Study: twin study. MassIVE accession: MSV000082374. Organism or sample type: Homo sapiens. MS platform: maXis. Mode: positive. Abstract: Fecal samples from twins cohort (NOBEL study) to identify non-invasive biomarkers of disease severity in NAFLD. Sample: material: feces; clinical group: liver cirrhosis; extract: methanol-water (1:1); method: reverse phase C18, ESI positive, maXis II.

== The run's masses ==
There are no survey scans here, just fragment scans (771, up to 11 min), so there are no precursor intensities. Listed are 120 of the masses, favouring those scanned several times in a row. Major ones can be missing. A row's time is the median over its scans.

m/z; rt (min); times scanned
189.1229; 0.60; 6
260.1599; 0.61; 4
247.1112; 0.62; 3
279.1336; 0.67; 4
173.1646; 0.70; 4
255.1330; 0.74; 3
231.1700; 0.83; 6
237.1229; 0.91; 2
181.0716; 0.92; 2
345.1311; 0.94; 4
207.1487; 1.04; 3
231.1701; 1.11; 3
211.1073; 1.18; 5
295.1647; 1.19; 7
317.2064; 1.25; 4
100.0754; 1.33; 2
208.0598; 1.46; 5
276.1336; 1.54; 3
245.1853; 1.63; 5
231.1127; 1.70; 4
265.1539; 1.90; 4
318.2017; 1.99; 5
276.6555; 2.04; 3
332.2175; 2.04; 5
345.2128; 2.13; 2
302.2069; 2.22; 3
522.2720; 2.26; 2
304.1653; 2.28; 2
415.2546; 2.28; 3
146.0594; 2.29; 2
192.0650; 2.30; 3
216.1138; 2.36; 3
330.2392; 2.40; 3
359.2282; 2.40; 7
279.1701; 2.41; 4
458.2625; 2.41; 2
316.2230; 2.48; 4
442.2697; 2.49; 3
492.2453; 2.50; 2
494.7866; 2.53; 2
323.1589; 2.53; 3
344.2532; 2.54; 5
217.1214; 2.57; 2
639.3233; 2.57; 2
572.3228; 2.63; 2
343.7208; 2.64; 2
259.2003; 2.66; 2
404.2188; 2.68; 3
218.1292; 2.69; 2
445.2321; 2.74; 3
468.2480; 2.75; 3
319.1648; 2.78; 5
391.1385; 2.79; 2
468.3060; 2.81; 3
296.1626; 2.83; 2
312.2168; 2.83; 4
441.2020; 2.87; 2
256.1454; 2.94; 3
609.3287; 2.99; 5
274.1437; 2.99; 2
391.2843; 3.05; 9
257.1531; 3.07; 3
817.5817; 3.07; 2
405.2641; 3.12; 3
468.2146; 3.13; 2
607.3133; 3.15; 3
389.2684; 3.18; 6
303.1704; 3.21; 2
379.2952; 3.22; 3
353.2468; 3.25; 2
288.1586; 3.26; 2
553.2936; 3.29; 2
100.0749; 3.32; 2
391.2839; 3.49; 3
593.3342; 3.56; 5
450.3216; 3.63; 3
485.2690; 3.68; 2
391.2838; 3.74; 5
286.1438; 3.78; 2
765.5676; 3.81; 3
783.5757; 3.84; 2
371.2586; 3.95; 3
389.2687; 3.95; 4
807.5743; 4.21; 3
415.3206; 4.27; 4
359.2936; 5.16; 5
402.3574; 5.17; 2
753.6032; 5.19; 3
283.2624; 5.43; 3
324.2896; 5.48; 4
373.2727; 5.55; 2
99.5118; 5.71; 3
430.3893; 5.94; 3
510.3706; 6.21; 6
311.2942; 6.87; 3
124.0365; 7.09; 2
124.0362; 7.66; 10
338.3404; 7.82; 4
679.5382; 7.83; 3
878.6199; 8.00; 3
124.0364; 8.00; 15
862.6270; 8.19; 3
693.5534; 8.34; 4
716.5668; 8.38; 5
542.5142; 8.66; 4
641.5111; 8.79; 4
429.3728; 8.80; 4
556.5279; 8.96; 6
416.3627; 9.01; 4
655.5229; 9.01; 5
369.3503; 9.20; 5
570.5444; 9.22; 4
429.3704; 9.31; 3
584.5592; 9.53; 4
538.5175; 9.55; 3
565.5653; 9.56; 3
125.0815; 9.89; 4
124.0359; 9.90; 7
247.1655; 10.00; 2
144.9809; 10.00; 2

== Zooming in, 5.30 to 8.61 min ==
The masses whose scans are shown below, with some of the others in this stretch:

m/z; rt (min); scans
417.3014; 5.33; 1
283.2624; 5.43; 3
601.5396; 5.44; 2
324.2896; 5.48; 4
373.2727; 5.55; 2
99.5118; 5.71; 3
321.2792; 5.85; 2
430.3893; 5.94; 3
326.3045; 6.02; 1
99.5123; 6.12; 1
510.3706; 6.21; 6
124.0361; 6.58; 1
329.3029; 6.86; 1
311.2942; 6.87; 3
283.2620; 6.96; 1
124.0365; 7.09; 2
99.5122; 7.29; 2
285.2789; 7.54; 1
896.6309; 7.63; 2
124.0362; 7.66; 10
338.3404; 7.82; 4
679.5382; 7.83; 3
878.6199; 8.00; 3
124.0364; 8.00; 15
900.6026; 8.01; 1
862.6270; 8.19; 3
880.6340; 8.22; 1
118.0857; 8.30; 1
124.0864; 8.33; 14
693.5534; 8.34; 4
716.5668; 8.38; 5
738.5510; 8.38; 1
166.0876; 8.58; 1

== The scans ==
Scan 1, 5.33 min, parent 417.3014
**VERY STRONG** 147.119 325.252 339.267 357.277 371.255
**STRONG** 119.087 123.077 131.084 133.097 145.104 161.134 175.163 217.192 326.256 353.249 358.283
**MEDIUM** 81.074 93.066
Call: Best ion formula, uncertain: C26H41O4+. This scan alone may not settle the call.

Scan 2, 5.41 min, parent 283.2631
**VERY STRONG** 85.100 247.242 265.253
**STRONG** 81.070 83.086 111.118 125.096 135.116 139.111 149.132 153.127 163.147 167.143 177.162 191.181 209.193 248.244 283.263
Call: The ion is C18H35O2+. Confidence 1.00. Likely class: Fatty Acyls.
Assigned peaks:
- 81.070 C6H9+
- 83.086 C6H11+
- 85.100 C6H13+
- 125.096 C8H13O+
- 135.116 C10H15+
- 139.111 C9H15O+
- 149.132 C11H17+
- 153.127 C10H17O+
- 167.143 C11H19O+
- 247.242 C18H31+ loss of 2 H2O
- 265.253 C18H33O+ loss of H2O
- 283.263 C18H35O2+ (precursor)

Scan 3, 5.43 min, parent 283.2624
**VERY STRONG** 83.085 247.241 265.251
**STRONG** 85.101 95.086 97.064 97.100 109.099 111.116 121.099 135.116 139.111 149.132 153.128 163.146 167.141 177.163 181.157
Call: The ion is C18H35O2+. Confidence 1.00.
Assigned peaks:
- 83.085 C6H11+
- 85.101 C6H13+
- 95.086 C7H11+
- 97.064 C6H9O+
- 97.100 C7H13+
- 111.116 C8H15+
- 135.116 C10H15+
- 139.111 C9H15O+
- 149.132 C11H17+
- 153.128 C10H17O+
- 167.141 C11H19O+
- 181.157 C12H21O+
- 247.241 C18H31+ loss of 2 H2O
- 265.251 C18H33O+ loss of H2O

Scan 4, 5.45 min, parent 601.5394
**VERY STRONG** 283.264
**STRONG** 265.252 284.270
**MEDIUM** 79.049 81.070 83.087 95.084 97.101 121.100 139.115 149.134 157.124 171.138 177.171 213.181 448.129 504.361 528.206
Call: Best ion formula, uncertain: C36H73O6+.

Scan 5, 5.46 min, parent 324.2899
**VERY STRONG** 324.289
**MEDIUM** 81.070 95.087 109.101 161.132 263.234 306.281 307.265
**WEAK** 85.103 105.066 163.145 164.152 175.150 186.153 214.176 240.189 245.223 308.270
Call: The ion is C20H38NO2+.

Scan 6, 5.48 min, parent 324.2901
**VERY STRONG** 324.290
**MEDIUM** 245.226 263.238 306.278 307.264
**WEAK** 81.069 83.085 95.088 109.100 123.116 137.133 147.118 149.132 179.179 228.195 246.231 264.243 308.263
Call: Likely formula C20H37NO2 ([M+H]+, ion C20H38NO2+). Confidence 0.90.
Assigned peaks:
- 81.069 C6H9+
- 83.085 C6H11+
- 109.100 C8H13+
- 123.116 C9H15+
- 137.133 C10H17+
- 149.132 C11H17+
- 179.179 C13H23+
- 228.195 C13H26NO2+ loss of C7H12
- 245.226 C18H29+
- 263.238 C18H31O+ loss of C2H7NO
- 306.278 C20H36NO+ loss of H2O
- 307.264 C20H35O2+ loss of NH3
- 324.290 C20H38NO2+ (precursor)

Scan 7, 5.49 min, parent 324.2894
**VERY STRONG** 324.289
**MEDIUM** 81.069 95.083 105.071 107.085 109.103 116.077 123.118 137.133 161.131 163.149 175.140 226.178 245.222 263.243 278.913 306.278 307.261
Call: Likely formula C20H37NO2 ([M+H]+, ion C20H38NO2+).

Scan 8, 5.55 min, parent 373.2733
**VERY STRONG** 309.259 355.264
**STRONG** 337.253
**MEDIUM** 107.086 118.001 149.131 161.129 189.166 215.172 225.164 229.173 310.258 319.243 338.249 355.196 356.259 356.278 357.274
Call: The ion is C24H37O3+. Confidence 1.00. Likely class: Steroids and steroid derivatives.
Assigned peaks:
- 107.086 C8H11+
- 225.164 C17H21+
- 309.259 C23H33+ loss of CH2O2 + H2O
- 319.243 C24H31+ loss of 3 H2O
- 337.253 C24H33O+ loss of 2 H2O
- 355.264 C24H35O2+ loss of H2O

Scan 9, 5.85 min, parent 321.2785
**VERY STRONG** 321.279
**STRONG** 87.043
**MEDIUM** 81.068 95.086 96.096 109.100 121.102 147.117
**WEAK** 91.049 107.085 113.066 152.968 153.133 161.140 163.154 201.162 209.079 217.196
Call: The ion is C21H37O2+.

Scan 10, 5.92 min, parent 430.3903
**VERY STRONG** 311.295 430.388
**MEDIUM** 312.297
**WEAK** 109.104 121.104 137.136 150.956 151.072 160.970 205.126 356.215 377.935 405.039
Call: The ion is C25H52NO4+. This scan alone may not settle the call. Confidence 0.96.
Assigned peaks:
- 311.295 C20H39O2+
- 430.388 C25H52NO4+ (precursor)
Chance of each structure for C25H52NO4 [M]+:
- 0.35 bis(2-hydroxyethyl)-methyl-(2-octadecanoyloxyethyl)azanium, CCCCCCCCCCCCCCCCCC(=O)OCC[N+](C)(CCO)CCO
- 0.65 something else

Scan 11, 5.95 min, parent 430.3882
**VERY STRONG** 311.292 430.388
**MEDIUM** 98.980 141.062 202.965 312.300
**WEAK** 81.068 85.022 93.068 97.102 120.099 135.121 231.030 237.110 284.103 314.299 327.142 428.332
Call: Best ion formula, uncertain: C25H52NO4+. Confidence 0.75.
Assigned peaks:
- 311.292 C20H39O2+
- 430.388 C25H52NO4+ (precursor)

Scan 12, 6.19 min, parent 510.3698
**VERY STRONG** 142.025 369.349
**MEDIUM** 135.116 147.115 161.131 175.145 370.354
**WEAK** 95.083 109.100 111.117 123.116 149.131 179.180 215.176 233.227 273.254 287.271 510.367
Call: Level 3: C29H52NO4P | [M+H]+ | CC(C)CCCC(C)C1CCC2C3CC=C4CC(OP(=O)(O)OCCN)CCC4(C)C3CCC12C or isomer.
Assigned peaks:
- 109.100 C8H13+
- 111.117 C8H15+
- 123.116 C9H15+
- 135.116 C10H15+
- 142.025 C2H9NO4P+
- 147.115 C11H15+
- 149.131 C11H17+
- 161.131 C12H17+
- 233.227 C17H29+
- 287.271 C21H35+
- 369.349 C27H45+
- 510.367 C29H53NO4P+ (precursor)

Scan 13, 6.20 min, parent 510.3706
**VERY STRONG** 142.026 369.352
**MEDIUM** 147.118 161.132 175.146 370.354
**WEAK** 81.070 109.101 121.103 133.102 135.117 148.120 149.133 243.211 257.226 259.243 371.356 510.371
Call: [M+H]+ of C29H52NO4P; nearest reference CC(C)CCCC(C)C1CCC2C3CC=C4CC(OP(=O)(O)OCCN)CCC4(C)C3CCC12C, or a close isomer.
Assigned peaks:
- 81.070 C6H9+
- 109.101 C8H13+
- 133.102 C10H13+
- 135.117 C10H15+
- 142.026 C2H9NO4P+
- 147.118 C11H15+
- 149.133 C11H17+
- 161.132 C12H17+
- 175.146 C13H19+
- 243.211 C18H27+
- 257.226 C19H29+
- 369.352 C27H45+
- 510.371 C29H53NO4P+ (precursor)

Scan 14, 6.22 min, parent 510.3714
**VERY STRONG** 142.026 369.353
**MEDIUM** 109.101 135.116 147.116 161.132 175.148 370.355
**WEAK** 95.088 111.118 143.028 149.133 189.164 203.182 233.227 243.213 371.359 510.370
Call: [M+H]+ of C29H52NO4P; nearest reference CC(C)CCCC(C)C1CCC2C3CC=C4CC(OP(=O)(O)OCCN)CCC4(C)C3CCC12C, or a close isomer.
Assigned peaks:
- 109.101 C8H13+
- 135.116 C10H15+
- 142.026 C2H9NO4P+
- 147.116 C11H15+
- 149.133 C11H17+
- 161.132 C12H17+
- 175.148 C13H19+
- 189.164 C14H21+
- 369.353 C27H45+
- 510.370 C29H53NO4P+ (precursor)

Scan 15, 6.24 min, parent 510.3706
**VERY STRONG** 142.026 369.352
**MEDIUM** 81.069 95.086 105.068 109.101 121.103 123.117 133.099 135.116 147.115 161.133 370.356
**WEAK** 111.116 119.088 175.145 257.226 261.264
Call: Level 3: C29H52NO4P | [M+H]+ | CC(C)CCCC(C)C1CCC2C3CC=C4CC(OP(=O)(O)OCCN)CCC4(C)C3CCC12C or isomer.
Assigned peaks:
- 81.069 C6H9+
- 95.086 C7H11+
- 109.101 C8H13+
- 111.116 C8H15+
- 123.117 C9H15+
- 135.116 C10H15+
- 142.026 C2H9NO4P+
- 147.115 C11H15+
- 161.133 C12H17+
- 257.226 C19H29+
- 369.352 C27H45+

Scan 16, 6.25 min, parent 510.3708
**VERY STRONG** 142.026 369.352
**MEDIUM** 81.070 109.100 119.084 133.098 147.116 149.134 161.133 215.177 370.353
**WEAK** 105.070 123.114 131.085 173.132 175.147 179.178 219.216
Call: C29H52NO4P, [M+H]+: CC(C)CCCC(C)C1CCC2C3CC=C4CC(OP(=O)(O)OCCN)CCC4(C)C3CCC12C or an isomer (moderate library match).
Assigned peaks:
- 81.070 C6H9+
- 105.070 C8H9+
- 109.100 C8H13+
- 142.026 C2H9NO4P+
- 147.116 C11H15+
- 161.133 C12H17+
- 173.132 C13H17+
- 175.147 C13H19+
- 179.178 C13H23+
- 215.177 C16H23+
- 369.352 C27H45+

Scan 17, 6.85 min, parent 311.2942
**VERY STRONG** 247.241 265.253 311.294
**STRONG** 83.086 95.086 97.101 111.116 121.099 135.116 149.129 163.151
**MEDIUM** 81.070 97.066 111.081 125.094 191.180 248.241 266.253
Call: Likely formula C20H38O2 ([M+H]+, ion C20H39O2+). Confidence 0.95. Likely class: Fatty Acyls.
Assigned peaks:
- 81.070 C6H9+
- 83.086 C6H11+
- 95.086 C7H11+
- 97.101 C7H13+
- 111.081 C7H11O+
- 111.116 C8H15+
- 135.116 C10H15+
- 247.241 C18H31+
- 265.253 C18H33O+ loss of C2H6O
- 311.294 C20H39O2+ (precursor)

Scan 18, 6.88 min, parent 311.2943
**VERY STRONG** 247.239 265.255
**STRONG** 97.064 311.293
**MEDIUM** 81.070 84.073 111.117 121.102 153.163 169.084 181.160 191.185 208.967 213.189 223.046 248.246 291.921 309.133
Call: Likely formula C20H38O2 ([M+H]+, ion C20H39O2+). Confidence 0.77. Likely class: Fatty Acyls.
Assigned peaks:
- 81.070 C6H9+
- 97.064 C6H9O+
- 111.117 C8H15+
- 121.102 C9H13+
- 153.163 C11H21+
- 247.239 C18H31+
- 311.293 C20H39O2+ (precursor)

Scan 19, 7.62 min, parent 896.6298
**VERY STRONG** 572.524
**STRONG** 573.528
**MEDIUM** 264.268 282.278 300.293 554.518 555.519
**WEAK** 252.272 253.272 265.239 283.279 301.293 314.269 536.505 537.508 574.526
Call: Best ion formula, uncertain: C46H90NO15+. This scan alone may not settle the call. Confidence 0.79.
Assigned peaks:
- 264.268 C18H34N+
- 282.278 C18H36NO+
- 572.524 C34H70NO5+

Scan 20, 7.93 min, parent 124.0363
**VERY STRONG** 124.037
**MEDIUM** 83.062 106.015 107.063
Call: Best ion formula, uncertain: C4H7NNaO2+. This scan alone may not settle the call.

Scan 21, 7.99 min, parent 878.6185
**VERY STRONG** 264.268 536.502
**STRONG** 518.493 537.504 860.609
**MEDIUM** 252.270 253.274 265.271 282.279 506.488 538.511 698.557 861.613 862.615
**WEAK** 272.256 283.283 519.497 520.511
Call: Tentatively the lipid Hex2Cer 34:1;O3 (C46H87NO14, [M+H]+). Confidence 0.89.
Assigned peaks:
- 252.270 C17H34N+
- 264.268 C18H34N+
- 282.279 C18H36NO+
- 506.488 C33H64NO2+
- 518.493 C34H64NO2+
- 536.502 C34H66NO3+
- 698.557 C40H76NO8+
- 860.609 C46H86NO13+ loss of H2O
- 861.613 C46H87NO13+•

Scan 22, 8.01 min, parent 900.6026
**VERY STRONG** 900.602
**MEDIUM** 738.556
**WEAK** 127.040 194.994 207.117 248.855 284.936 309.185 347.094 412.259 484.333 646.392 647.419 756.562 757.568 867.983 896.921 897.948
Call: Appears at about the same time as scan 21, and the two masses fit one molecule, C46H87NO14, as [M+H]+ there and [M+Na]+ here. Tentatively the lipid Hex2Cer 34:1;O3 (C46H87NO14, [M+Na]+). Another ion of the same compound would help confirm this. Confidence 0.82.
Assigned peaks:
- 207.117 C16H15+
- 309.185 C21H25O2+
- 647.419 C30H63O14+
- 757.568 C39H81O13+
- 900.602 C46H87NNaO14+ (precursor)

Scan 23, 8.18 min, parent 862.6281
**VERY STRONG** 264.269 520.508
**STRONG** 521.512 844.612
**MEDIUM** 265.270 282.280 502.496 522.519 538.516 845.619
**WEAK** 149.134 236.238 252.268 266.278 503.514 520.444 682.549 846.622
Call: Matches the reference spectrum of Hex2Cer 18:1;O2/16:0: C46H87NO13, ion [M+H]+. Belongs to dihexosylceramide.
Assigned peaks:
- 252.268 C17H34N+
- 264.269 C18H34N+
- 502.496 C34H64NO+
- 520.508 C34H66NO2+
- 522.519 C34H68NO2+
- 538.516 C34H68NO3+
- 844.612 C46H86NO12+ loss of H2O
- 845.619 C46H87NO12+•

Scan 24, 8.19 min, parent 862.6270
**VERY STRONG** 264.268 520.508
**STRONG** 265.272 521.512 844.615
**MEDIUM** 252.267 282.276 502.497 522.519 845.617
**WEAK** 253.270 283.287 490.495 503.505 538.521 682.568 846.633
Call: Hex2Cer 18:1;O2/16:0, C46H87NO13, [M+H]+ (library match). (dihexosylceramide).
Assigned peaks:
- 252.267 C17H34N+
- 264.268 C18H34N+
- 282.276 C18H36NO+
- 490.495 C33H64NO+
- 502.497 C34H64NO+
- 520.508 C34H66NO2+
- 522.519 C34H68NO2+
- 538.521 C34H68NO3+
- 844.615 C46H86NO12+ loss of H2O
- 845.617 C46H87NO12+•

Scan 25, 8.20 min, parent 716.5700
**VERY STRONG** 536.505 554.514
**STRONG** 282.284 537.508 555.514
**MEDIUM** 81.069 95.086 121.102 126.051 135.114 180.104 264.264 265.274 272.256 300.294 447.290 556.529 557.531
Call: Likely formula C40H77NO9 ([M+H]+, ion C40H78NO9+). Confidence 0.94. Likely class: Sphingolipids.
Assigned peaks:
- 81.069 C6H9+
- 95.086 C7H11+
- 272.256 C16H34NO2+
- 536.505 C34H66NO3+
- 554.514 C34H68NO4+
- 555.514 C38H67O2+
- 556.529 C34H70NO4+
- 557.531 C38H69O2+

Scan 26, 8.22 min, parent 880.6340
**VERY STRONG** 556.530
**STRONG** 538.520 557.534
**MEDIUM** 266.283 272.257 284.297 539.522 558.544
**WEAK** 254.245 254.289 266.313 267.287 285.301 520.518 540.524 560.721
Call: Best ion formula, uncertain: C46H90NO14+. Another ion of the same compound would help confirm this. Confidence 0.65.
Assigned peaks:
- 266.283 C18H36N+
- 272.257 C16H34NO2+
- 538.520 C34H68NO3+
- 556.530 C34H70NO4+
- 558.544 C34H72NO4+

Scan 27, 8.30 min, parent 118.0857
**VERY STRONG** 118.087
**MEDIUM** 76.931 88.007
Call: Best ion formula, uncertain: C5H12NO2+. Another ion of the same compound would help confirm this.

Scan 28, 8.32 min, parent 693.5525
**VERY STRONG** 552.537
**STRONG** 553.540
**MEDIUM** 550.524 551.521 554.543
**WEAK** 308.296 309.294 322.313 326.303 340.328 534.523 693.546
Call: Tentatively the lipid PE-Cer 35:0;O3 (C37H77N2O7P, [M+H]+). Confidence 0.95.
Assigned peaks:
- 534.523 C35H68NO2+
- 693.546 C37H78N2O7P+ (precursor)

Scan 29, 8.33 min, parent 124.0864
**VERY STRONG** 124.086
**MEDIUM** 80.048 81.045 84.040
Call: Likely formula C6H9N3 ([M+H]+, ion C6H10N3+). Confidence 0.98.
Assigned peaks:
- 80.048 C5H6N+ loss of CH4N2
- 81.045 C4H5N2+ loss of C2H5N
- 124.086 C6H10N3+ (precursor)
Chance of each structure for C6H9N3 [M+H]+:
- 0.35 Ampyzine, CN(C)c1cnccn1
- 0.03 2,3,4,5-tetrahydro-1H-pyrrolo[2,3-b]pyrazine, c1cc2c([nH]1)NCCN2
- 0.03 3-cyclopropylpyrazol-1-amine, Nn1ccc(C2CC2)n1
- 0.59 something else

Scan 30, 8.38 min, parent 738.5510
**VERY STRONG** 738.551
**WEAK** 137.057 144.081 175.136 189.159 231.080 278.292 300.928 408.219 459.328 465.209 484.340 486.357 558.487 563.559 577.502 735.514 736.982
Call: Comes out with scan 25, and together they fit one molecule, C40H77NO9, as [M+H]+ there and [M+Na]+ here. Probably HexCer 34:1;O3, C40H77NO9, as [M+Na]+. Another ion of the same compound would help confirm this. Confidence 0.87.
Assigned peaks:
- 137.057 C6H10NaO2+
- 144.081 C10H10N+
- 175.136 C12H17N+•
- 231.080 C17H11O+
- 484.340 C27H48O7+•
- 558.487 C34H65NNaO3+
- 577.502 C33H69O7+
- 738.551 C40H77NNaO9+ (precursor)

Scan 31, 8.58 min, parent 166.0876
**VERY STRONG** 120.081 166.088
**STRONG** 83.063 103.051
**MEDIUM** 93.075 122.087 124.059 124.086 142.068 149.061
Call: Mass differences fit CH2O2 to 120.081. Fragments with one fitting formula: 120.081 C8H10N+. Possible markers: 120.081 (phenylalanine immonium). Formula: undetermined. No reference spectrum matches.

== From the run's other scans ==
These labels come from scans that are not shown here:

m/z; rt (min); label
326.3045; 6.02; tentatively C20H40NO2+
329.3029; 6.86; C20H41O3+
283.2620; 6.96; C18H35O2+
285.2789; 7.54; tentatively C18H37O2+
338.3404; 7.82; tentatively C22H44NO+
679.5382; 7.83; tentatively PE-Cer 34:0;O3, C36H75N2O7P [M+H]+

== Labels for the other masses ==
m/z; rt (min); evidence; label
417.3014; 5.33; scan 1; tentatively C26H41O4+
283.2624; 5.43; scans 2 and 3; C18H35O2+
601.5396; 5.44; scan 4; tentatively C36H73O6+
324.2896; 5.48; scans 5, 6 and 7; probably C20H37NO2 [M+H]+
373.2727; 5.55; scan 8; C24H37O3+
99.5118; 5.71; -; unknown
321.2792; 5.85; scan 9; probably C21H37O2+
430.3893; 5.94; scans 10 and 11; probably C25H52NO4+
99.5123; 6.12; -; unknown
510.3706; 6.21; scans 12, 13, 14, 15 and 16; tentatively CC(C)CCCC(C)C1CCC2C3CC=C4CC(OP(=O)(O)OCCN)CCC4(C)C3CCC12C or an isomer, C29H52NO4P [M+H]+
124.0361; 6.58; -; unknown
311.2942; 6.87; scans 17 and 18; probably C20H38O2 [M+H]+
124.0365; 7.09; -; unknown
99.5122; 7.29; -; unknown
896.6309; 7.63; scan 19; tentatively C46H90NO15+
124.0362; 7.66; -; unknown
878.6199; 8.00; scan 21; tentatively Hex2Cer 34:1;O3, C46H87NO14 [M+H]+
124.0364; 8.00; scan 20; tentatively C4H7NNaO2+
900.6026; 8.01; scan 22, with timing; probably [M+Na]+ of the molecule that gives 878.6199 (tentatively Hex2Cer 34:1;O3)
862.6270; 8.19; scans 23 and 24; putatively Hex2Cer 18:1;O2/16:0, C46H87NO13 [M+H]+
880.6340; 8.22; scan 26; tentatively C46H90NO14+
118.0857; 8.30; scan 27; tentatively C5H12NO2+
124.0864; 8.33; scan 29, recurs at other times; probably C6H9N3 [M+H]+ (perhaps background, or a peak's tail)
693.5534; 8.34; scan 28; tentatively PE-Cer 35:0;O3, C37H77N2O7P [M+H]+
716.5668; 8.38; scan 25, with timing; probably [M+H]+ of the molecule that gives 738.5510 (likely HexCer 34:1;O3)
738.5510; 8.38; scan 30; likely HexCer 34:1;O3, C40H77NO9 [M+Na]+
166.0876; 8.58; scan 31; unknown

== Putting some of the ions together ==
- At 8.00 min, 2 masses probably come from one molecule, tentatively Hex2Cer 34:1;O3 (C46H87NO14): 878.6199 [M+H]+ and 900.6026 [M+Na]+.
- At 8.38 min, 2 masses probably come from one molecule, likely HexCer 34:1;O3 (C40H77NO9): 738.5510 [M+Na]+ and 716.5668 [M+H]+.